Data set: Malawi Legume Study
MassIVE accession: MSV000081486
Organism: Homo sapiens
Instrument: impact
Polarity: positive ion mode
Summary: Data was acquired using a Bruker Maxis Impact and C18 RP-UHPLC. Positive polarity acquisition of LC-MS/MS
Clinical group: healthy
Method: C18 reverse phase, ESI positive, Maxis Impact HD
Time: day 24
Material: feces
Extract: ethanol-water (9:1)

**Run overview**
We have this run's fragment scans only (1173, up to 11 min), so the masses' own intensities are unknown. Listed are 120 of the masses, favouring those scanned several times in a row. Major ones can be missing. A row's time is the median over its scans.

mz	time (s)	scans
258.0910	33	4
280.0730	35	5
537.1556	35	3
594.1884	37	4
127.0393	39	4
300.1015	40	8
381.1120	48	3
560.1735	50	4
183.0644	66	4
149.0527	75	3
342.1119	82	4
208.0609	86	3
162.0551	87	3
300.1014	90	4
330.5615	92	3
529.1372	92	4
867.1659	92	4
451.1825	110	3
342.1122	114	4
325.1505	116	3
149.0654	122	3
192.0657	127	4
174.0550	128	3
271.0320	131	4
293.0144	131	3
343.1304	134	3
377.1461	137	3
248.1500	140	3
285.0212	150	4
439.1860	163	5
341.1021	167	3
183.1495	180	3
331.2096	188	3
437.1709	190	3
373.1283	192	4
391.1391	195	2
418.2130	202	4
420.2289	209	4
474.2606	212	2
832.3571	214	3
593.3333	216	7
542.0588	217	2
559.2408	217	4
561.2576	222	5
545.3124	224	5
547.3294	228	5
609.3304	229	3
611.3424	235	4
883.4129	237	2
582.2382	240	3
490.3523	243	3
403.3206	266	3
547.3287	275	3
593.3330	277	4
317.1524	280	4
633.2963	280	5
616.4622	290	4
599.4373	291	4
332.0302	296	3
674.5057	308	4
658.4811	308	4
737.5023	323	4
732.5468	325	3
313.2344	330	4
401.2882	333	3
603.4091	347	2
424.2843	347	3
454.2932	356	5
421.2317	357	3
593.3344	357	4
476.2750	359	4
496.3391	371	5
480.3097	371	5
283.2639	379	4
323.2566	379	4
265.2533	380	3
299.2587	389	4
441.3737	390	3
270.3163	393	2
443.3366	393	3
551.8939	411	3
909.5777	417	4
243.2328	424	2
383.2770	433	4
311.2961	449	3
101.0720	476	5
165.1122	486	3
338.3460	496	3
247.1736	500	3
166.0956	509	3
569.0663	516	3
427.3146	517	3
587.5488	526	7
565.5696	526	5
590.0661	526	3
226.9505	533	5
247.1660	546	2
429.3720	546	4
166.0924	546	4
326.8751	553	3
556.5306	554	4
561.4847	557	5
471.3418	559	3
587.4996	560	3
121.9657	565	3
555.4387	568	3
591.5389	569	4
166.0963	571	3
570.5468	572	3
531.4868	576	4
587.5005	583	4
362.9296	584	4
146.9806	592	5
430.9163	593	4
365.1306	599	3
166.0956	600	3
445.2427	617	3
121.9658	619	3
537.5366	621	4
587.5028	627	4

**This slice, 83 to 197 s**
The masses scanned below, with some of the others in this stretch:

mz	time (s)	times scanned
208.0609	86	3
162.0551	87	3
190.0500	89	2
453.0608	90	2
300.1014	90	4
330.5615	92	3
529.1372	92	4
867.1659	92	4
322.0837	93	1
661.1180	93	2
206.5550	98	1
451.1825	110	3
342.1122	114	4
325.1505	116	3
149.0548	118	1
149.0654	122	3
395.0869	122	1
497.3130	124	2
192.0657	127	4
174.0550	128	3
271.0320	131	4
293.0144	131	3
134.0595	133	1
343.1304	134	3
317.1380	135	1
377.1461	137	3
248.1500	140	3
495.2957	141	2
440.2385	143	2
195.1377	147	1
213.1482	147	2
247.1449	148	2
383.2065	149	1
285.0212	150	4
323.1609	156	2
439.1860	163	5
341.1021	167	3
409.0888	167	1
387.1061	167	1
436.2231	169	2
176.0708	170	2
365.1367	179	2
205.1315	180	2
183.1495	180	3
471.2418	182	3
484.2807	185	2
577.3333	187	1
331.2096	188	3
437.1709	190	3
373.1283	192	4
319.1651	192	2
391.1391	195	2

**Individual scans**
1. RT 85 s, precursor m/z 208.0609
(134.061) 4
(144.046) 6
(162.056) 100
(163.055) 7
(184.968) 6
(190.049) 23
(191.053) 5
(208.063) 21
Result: Ion C10H10NO4+, likely [M+H]+ of C10H9NO4; structure open. A better scan would help confirm this. (p = 0.88).
Annotated peaks: 134.061 C8H8NO+; 162.056 C9H8NO2+; 190.049 C10H8NO3+

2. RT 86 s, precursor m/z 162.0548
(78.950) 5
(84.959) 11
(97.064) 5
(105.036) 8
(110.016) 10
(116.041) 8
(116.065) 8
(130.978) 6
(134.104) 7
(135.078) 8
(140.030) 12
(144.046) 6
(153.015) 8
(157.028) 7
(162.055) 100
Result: Tentative composition C9H8NO2+. A better scan would help confirm this.

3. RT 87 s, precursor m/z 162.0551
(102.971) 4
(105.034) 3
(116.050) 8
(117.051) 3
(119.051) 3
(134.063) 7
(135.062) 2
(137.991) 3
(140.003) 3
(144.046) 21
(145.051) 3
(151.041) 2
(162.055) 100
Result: Ion C9H8NO2+, likely [M+H]+ of C9H7NO2; structure open. A better scan would help confirm this. (p = 0.83).
Annotated peaks: 105.034 C7H5O+; 116.050 C8H6N+; 144.046 C9H6NO+; 162.055 C9H8NO2+ precursor

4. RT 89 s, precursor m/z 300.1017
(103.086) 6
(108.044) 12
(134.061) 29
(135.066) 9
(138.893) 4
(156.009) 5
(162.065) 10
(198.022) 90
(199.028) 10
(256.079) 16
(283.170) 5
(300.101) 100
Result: Ion C12H18N3O4S+, likely [M+H]+ of C12H17N3O4S; structure open. (p = 0.82). Likely class: Benzene and substituted derivatives.
Annotated peaks: 103.086 C4H11N2O+; 108.044 C6H6NO+; 134.061 C8H8NO+; 162.065 C8H8N3O+; 198.022 C8H8NO3S+; 300.101 C12H18N3O4S+ precursor

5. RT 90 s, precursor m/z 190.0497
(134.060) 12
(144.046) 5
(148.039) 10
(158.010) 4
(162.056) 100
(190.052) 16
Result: Appears at about the same time as scan 1, and together they fit one molecule, C10H9NO4, as [M+H]+ there and [M+H-H2O]+ here. That would make the ion C10H8NO3+.
Annotated peaks: 134.060 C8H8NO+; 148.039 C8H6NO2+; 162.056 C9H8NO2+; 190.052 C10H8NO3+ precursor

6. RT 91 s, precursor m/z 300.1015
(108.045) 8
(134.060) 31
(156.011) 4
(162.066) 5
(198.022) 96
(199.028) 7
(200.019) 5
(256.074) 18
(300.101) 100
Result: Ion C12H18N3O4S+, likely [M+H]+ of C12H17N3O4S; structure open. (p = 0.86). Likely class: Benzene and substituted derivatives.
Annotated peaks: 108.045 C6H6NO+; 134.060 C8H8NO+; 156.011 C6H6NO2S+; 162.066 C8H8N3O+; 198.022 C8H8NO3S+; 256.074 C10H14N3O3S+; 300.101 C12H18N3O4S+ precursor

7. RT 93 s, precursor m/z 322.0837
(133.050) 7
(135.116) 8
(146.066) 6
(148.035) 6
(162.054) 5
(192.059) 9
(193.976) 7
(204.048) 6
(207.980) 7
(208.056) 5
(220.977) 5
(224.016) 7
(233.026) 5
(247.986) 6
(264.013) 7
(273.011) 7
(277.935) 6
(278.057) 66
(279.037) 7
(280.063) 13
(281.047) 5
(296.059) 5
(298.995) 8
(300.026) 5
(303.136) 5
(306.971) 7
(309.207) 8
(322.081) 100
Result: Appears at about the same time as scan 4, and the two masses fit one molecule, C12H17N3O4S, as [M+H]+ there and [M+Na]+ here. That would make the ion C12H17N3NaO4S+.
Annotated peaks: 133.050 C5H9O4+; 148.035 C3H6N3O4+; 162.054 C7H9NNaO2+; 192.059 C9H10N3S+; 204.048 C11H10NOS+; 322.081 C12H17N3NaO4S+ precursor

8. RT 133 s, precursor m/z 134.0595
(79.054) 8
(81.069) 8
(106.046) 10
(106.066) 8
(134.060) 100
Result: Ion C8H8NO+, likely [M+H]+ of C8H7NO; structure open.

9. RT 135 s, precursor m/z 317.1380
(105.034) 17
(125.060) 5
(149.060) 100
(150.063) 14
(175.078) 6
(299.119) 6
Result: Ion C18H21O5+, likely [M+H]+ of C18H20O5; structure open. A better scan would help confirm this. (p = 0.75).
Annotated peaks: 105.034 C7H5O+; 125.060 C7H9O2+; 149.060 C9H9O2+

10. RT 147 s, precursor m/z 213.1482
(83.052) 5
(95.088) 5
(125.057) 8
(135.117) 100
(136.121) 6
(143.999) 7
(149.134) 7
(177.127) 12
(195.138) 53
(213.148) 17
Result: Ion C12H21O3+, likely [M+H]+ of C12H20O3; structure open. A better scan would help confirm this. (p = 0.92).
Ranked candidates for C12H20O3 [M+H]+: 24% cucurbic acid, CCC=CCC1C(O)CCC1CC(=O)O; 76% something else
Annotated peaks: 135.117 C10H15+; 177.127 C12H17O+; 195.138 C12H19O2+; 213.148 C12H21O3+ precursor

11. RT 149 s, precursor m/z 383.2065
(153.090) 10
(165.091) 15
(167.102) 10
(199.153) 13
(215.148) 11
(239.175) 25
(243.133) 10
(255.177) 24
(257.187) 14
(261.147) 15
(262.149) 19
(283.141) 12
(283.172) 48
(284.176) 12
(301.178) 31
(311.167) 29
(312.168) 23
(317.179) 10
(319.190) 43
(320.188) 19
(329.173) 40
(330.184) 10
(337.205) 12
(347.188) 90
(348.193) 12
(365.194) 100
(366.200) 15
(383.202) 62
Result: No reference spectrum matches. Formula: undetermined. Neutral losses: H2O to 365.194, 3 H2O to 329.173, CH2O2 + H2O to 319.190.

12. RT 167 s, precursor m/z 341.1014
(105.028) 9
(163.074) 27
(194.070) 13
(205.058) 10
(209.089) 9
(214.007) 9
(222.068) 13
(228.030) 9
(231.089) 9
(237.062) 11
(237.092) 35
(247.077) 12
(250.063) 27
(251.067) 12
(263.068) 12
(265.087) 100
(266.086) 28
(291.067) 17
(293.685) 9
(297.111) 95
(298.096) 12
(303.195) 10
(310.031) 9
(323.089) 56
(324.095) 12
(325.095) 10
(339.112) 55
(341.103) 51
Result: Ion C19H17O6+, likely [M+H]+ of C19H16O6; structure open. (p = 0.78).
Ranked candidates for C19H16O6 [M+H]+: 15% COc1cc2c(cc1OC)C(=Cc1ccc3c(c1)OCO3)C(=O)OC2; 85% something else
Annotated peaks: 237.092 C16H13O2+; 247.077 C17H11O2+; 265.087 C17H13O3+; 291.067 C18H11O4+; 297.111 C18H17O4+; 341.103 C19H17O6+ precursor

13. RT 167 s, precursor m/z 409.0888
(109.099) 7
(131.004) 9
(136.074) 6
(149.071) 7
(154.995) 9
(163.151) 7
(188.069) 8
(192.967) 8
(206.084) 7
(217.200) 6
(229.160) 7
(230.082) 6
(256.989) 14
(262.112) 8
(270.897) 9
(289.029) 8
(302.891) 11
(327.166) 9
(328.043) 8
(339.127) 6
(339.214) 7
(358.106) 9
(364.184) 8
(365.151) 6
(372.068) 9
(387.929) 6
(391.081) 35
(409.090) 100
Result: Tentative composition C20H18NaO8+. Another ion of the same compound would help confirm this.

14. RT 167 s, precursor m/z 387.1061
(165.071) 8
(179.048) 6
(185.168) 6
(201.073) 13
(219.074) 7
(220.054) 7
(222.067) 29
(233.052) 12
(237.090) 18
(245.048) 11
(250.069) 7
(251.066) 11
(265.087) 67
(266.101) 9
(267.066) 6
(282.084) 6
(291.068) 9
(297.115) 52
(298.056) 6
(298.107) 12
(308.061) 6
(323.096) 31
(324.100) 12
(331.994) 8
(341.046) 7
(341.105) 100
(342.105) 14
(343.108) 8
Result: Tentative composition C20H19O8+. (p = 0.57).
Annotated peaks: 165.071 C13H9+; 237.090 C16H13O2+; 265.087 C17H13O3+; 267.066 C16H11O4+; 341.105 C19H17O6+

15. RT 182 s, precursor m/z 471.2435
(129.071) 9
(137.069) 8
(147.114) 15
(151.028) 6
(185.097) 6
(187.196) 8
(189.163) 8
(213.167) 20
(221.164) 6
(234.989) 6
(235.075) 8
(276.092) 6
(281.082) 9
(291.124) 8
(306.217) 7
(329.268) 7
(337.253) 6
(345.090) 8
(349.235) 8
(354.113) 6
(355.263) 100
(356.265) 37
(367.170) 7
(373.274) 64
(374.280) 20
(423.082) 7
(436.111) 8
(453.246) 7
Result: Ion formula C24H39O7S+; adduct and structure open. A better scan would help confirm this. Some main peaks are unassigned, so the spectrum may be mixed.

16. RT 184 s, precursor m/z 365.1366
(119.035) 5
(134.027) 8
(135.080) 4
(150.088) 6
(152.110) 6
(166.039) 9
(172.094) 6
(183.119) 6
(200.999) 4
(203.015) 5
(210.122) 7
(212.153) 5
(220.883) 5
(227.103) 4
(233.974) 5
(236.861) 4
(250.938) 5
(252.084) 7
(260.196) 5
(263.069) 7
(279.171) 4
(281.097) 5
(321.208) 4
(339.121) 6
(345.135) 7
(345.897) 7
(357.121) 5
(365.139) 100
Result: Tentative composition C20H22NaO5+. Another ion of the same compound would help confirm this.

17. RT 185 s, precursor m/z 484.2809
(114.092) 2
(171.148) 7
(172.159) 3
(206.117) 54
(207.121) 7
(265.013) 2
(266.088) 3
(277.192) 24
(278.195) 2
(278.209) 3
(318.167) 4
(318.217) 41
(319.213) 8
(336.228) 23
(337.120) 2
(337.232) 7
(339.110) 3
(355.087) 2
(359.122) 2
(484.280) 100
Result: Tentatively CC(=O)NCCCCN(CCCNC(=O)CCc1ccc(O)cc1)C(=O)CCc1ccc(O)cc1 (C27H37N3O5, [M+H]+). (p = 0.61).
Ranked candidates for C27H37N3O5 [M+H]+: 61% CC(=O)NCCCCN(CCCNC(=O)CCc1ccc(O)cc1)C(=O)CCc1ccc(O)cc1; 39% something else
Annotated peaks: 114.092 C6H12NO+; 206.117 C12H16NO2+; 277.192 C16H25N2O2+; 278.209 C12H28N3O4+; 318.217 C18H28N3O2+; 336.228 C18H30N3O3+; 484.280 C27H38N3O5+ precursor

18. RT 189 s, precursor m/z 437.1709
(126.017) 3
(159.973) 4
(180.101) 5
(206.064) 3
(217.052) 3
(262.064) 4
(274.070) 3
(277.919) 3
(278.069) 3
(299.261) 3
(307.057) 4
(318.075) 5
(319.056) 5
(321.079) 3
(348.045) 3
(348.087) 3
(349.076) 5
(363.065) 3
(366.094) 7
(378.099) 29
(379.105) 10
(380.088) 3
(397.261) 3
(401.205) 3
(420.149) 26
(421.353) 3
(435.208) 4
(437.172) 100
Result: Tentative composition C24H25N2O6+. A better scan would help confirm this.

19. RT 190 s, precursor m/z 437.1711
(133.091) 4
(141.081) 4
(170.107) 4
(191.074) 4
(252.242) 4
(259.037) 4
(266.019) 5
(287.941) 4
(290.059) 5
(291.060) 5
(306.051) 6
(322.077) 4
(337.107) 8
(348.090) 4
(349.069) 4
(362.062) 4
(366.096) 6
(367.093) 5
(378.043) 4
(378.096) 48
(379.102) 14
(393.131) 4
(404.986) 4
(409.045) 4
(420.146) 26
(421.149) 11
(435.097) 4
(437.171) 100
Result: Tentative composition C24H25N2O6+. A better scan would help confirm this. (p = 0.69).
Annotated peaks: 291.060 C13H11N2O6+; 337.107 C20H17O5+; 349.069 C20H13O6+; 366.096 C20H16NO6+; 367.093 C19H15N2O6+; 378.096 C21H16NO6+; 393.131 C23H21O6+; 420.146 C24H22NO6+; 437.171 C24H25N2O6+ precursor

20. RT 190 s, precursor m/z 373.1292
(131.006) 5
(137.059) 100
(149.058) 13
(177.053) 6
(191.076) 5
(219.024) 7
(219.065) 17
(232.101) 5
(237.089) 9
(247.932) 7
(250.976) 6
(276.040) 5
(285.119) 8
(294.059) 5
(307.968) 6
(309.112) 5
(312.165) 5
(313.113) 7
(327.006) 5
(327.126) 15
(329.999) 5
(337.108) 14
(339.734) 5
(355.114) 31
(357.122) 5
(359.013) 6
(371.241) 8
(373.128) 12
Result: Ion C20H21O7+, likely [M+H]+ of C20H20O7; structure open. (p = 0.82).
Ranked candidates for C20H20O7 [M+H]+: 15% COc1cc(O)cc(C2OC(=O)C3C(c4cc(O)cc(OC)c4)OCC23)c1; 10% COc1cc(C2OC(=O)C3C(c4ccc(O)c(OC)c4)OCC23)ccc1O; 75% something else
Annotated peaks: 137.059 C8H9O2+; 219.065 C12H11O4+; 237.089 C16H13O2+; 309.112 C19H17O4+; 337.108 C20H17O5+; 373.128 C20H21O7+ precursor

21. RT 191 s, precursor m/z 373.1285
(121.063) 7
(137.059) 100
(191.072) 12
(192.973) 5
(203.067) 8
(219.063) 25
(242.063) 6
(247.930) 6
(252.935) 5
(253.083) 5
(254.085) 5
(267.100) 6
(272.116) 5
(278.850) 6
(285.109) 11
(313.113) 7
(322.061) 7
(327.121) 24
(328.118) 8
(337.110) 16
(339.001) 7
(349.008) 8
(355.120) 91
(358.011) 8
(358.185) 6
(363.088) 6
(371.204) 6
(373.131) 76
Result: Tentative composition C20H21O7+. A better scan would help confirm this. (p = 0.83).
Ranked candidates for C20H20O7 [M+H]+: 11% COc1cc(O)cc(C2OC(=O)C3C(c4cc(O)cc(OC)c4)OCC23)c1; 6% COc1cc(CC2C(=O)OCC2c2cc(OC)c3c(c2)OCO3)ccc1O; 5% COc1cc(CC2C(=O)OCC2C(=O)c2ccc(O)c(OC)c2)ccc1O; 78% something else
Annotated peaks: 137.059 C8H9O2+; 191.072 C11H11O3+; 267.100 C17H15O3+; 327.121 C19H19O5+; 337.110 C20H17O5+; 355.120 C20H19O6+; 373.131 C20H21O7+ precursor

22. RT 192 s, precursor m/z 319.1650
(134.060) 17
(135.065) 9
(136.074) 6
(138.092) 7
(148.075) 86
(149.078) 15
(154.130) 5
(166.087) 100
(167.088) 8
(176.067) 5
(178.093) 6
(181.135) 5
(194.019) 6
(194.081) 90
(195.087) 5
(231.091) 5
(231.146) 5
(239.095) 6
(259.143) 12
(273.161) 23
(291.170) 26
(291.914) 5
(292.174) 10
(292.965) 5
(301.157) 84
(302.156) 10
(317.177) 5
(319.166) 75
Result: Ion C17H23N2O4+, likely [M+H]+ of C17H22N2O4; structure open. (p = 0.93).
Annotated peaks: 134.060 C8H8NO+; 135.065 C5H11O4+; 138.092 C8H12NO+; 148.075 C9H10NO+; 166.087 C9H12NO2+; 194.081 C10H12NO3+; 231.091 C16H11N2+; 259.143 C15H19N2O2+; 273.161 C16H21N2O2+; 291.170 C16H23N2O3+; 301.157 C17H21N2O3+; 319.166 C17H23N2O4+ precursor

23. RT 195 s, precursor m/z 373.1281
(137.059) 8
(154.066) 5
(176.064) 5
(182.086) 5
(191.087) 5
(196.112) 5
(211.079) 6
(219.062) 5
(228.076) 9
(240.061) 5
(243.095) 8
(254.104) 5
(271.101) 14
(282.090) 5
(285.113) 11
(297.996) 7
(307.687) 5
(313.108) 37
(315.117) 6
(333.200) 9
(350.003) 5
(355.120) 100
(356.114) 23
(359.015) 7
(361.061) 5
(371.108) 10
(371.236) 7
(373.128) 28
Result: Tentative composition C20H21O7+. (p = 0.57).
Annotated peaks: 137.059 C8H9O2+; 191.087 C15H11+; 285.113 C17H17O4+; 313.108 C18H17O5+; 355.120 C20H19O6+; 373.128 C20H21O7+ precursor

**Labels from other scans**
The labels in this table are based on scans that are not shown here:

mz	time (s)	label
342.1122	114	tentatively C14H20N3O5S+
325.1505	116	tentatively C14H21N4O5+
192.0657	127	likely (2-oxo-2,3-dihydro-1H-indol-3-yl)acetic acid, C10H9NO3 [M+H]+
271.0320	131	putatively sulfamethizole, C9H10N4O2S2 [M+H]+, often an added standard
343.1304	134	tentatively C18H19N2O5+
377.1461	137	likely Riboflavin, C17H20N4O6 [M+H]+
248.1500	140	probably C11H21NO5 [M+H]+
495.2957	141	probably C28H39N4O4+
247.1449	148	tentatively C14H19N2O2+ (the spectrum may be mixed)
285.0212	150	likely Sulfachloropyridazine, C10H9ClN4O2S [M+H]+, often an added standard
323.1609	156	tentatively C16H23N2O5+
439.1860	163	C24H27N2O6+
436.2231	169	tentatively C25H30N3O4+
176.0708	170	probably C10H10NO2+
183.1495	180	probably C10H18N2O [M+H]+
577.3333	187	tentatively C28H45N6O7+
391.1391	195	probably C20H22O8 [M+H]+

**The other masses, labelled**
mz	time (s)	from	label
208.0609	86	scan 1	probably C10H9NO4 [M+H]+
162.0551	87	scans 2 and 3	probably C9H7NO2 [M+H]+
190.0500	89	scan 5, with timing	probably [M+H-H2O]+ of the molecule that gives 208.0609 (C10H9NO4)
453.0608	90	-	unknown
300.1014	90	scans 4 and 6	probably C12H17N3O4S [M+H]+
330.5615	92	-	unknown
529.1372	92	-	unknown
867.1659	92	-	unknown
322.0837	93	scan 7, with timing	probably [M+Na]+ of the molecule that gives 300.1014 (C12H17N3O4S)
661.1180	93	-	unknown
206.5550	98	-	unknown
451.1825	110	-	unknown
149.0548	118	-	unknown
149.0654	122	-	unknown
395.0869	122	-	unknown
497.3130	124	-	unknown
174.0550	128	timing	probably [M+H-H2O]+ of the molecule that gives 192.0657 (likely (2-oxo-2,3-dihydro-1H-indol-3-yl)acetic acid)
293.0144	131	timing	probably [M+Na]+ of the molecule that gives 271.0320 (putatively sulfamethizole), often an added standard
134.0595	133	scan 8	probably C8H7NO [M+H]+
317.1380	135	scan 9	probably C18H20O5 [M+H]+
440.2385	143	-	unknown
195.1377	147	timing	probably [M+H-H2O]+ of the molecule that gives 213.1482 (C12H20O3)
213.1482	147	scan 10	probably C12H20O3 [M+H]+
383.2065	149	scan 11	unknown
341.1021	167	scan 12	probably C19H16O6 [M+H]+
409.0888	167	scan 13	tentatively C20H18NaO8+
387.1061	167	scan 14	tentatively C20H19O8+
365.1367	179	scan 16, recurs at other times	tentatively C20H22NaO5+ (perhaps background, or a peak's tail)
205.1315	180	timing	probably [M+Na]+ of the molecule that gives 183.1495 (C10H18N2O)
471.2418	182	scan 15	probably C24H39O7S+ (the spectrum may be mixed)
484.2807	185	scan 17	tentatively CC(=O)NCCCCN(CCCNC(=O)CCc1ccc(O)cc1)C(=O)CCc1ccc(O)cc1, C27H37N3O5 [M+H]+
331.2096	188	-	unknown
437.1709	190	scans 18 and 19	tentatively C24H25N2O6+
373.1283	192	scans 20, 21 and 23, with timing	probably [M+H-H2O]+ of the molecule that gives 391.1391 (C20H22O8)
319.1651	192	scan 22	probably C17H22N2O4 [M+H]+

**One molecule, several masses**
- At 86 s, 2 masses probably come from one molecule, C10H9NO4: 208.0609 [M+H]+ and 190.0500 [M+H-H2O]+.
- At 90 s, 2 masses probably come from one molecule, C12H17N3O4S: 300.1014 [M+H]+ and 322.0837 [M+Na]+.
- At 127 s, 2 masses probably come from one molecule, likely (2-oxo-2,3-dihydro-1H-indol-3-yl)acetic acid (C10H9NO3): 192.0657 [M+H]+ and 174.0550 [M+H-H2O]+.
- At 131 s, 2 masses probably come from one molecule, putatively sulfamethizole (C9H10N4O2S2), often an added standard: 271.0320 [M+H]+ and 293.0144 [M+Na]+.
- At 147 s, 2 masses probably come from one molecule, C12H20O3: 213.1482 [M+H]+ and 195.1377 [M+H-H2O]+.
- At 180 s, 2 masses probably come from one molecule, C10H18N2O: 183.1495 [M+H]+ and 205.1315 [M+Na]+.
- At 195 s, 2 masses probably come from one molecule, C20H22O8: 391.1391 [M+H]+ and 373.1283 [M+H-H2O]+.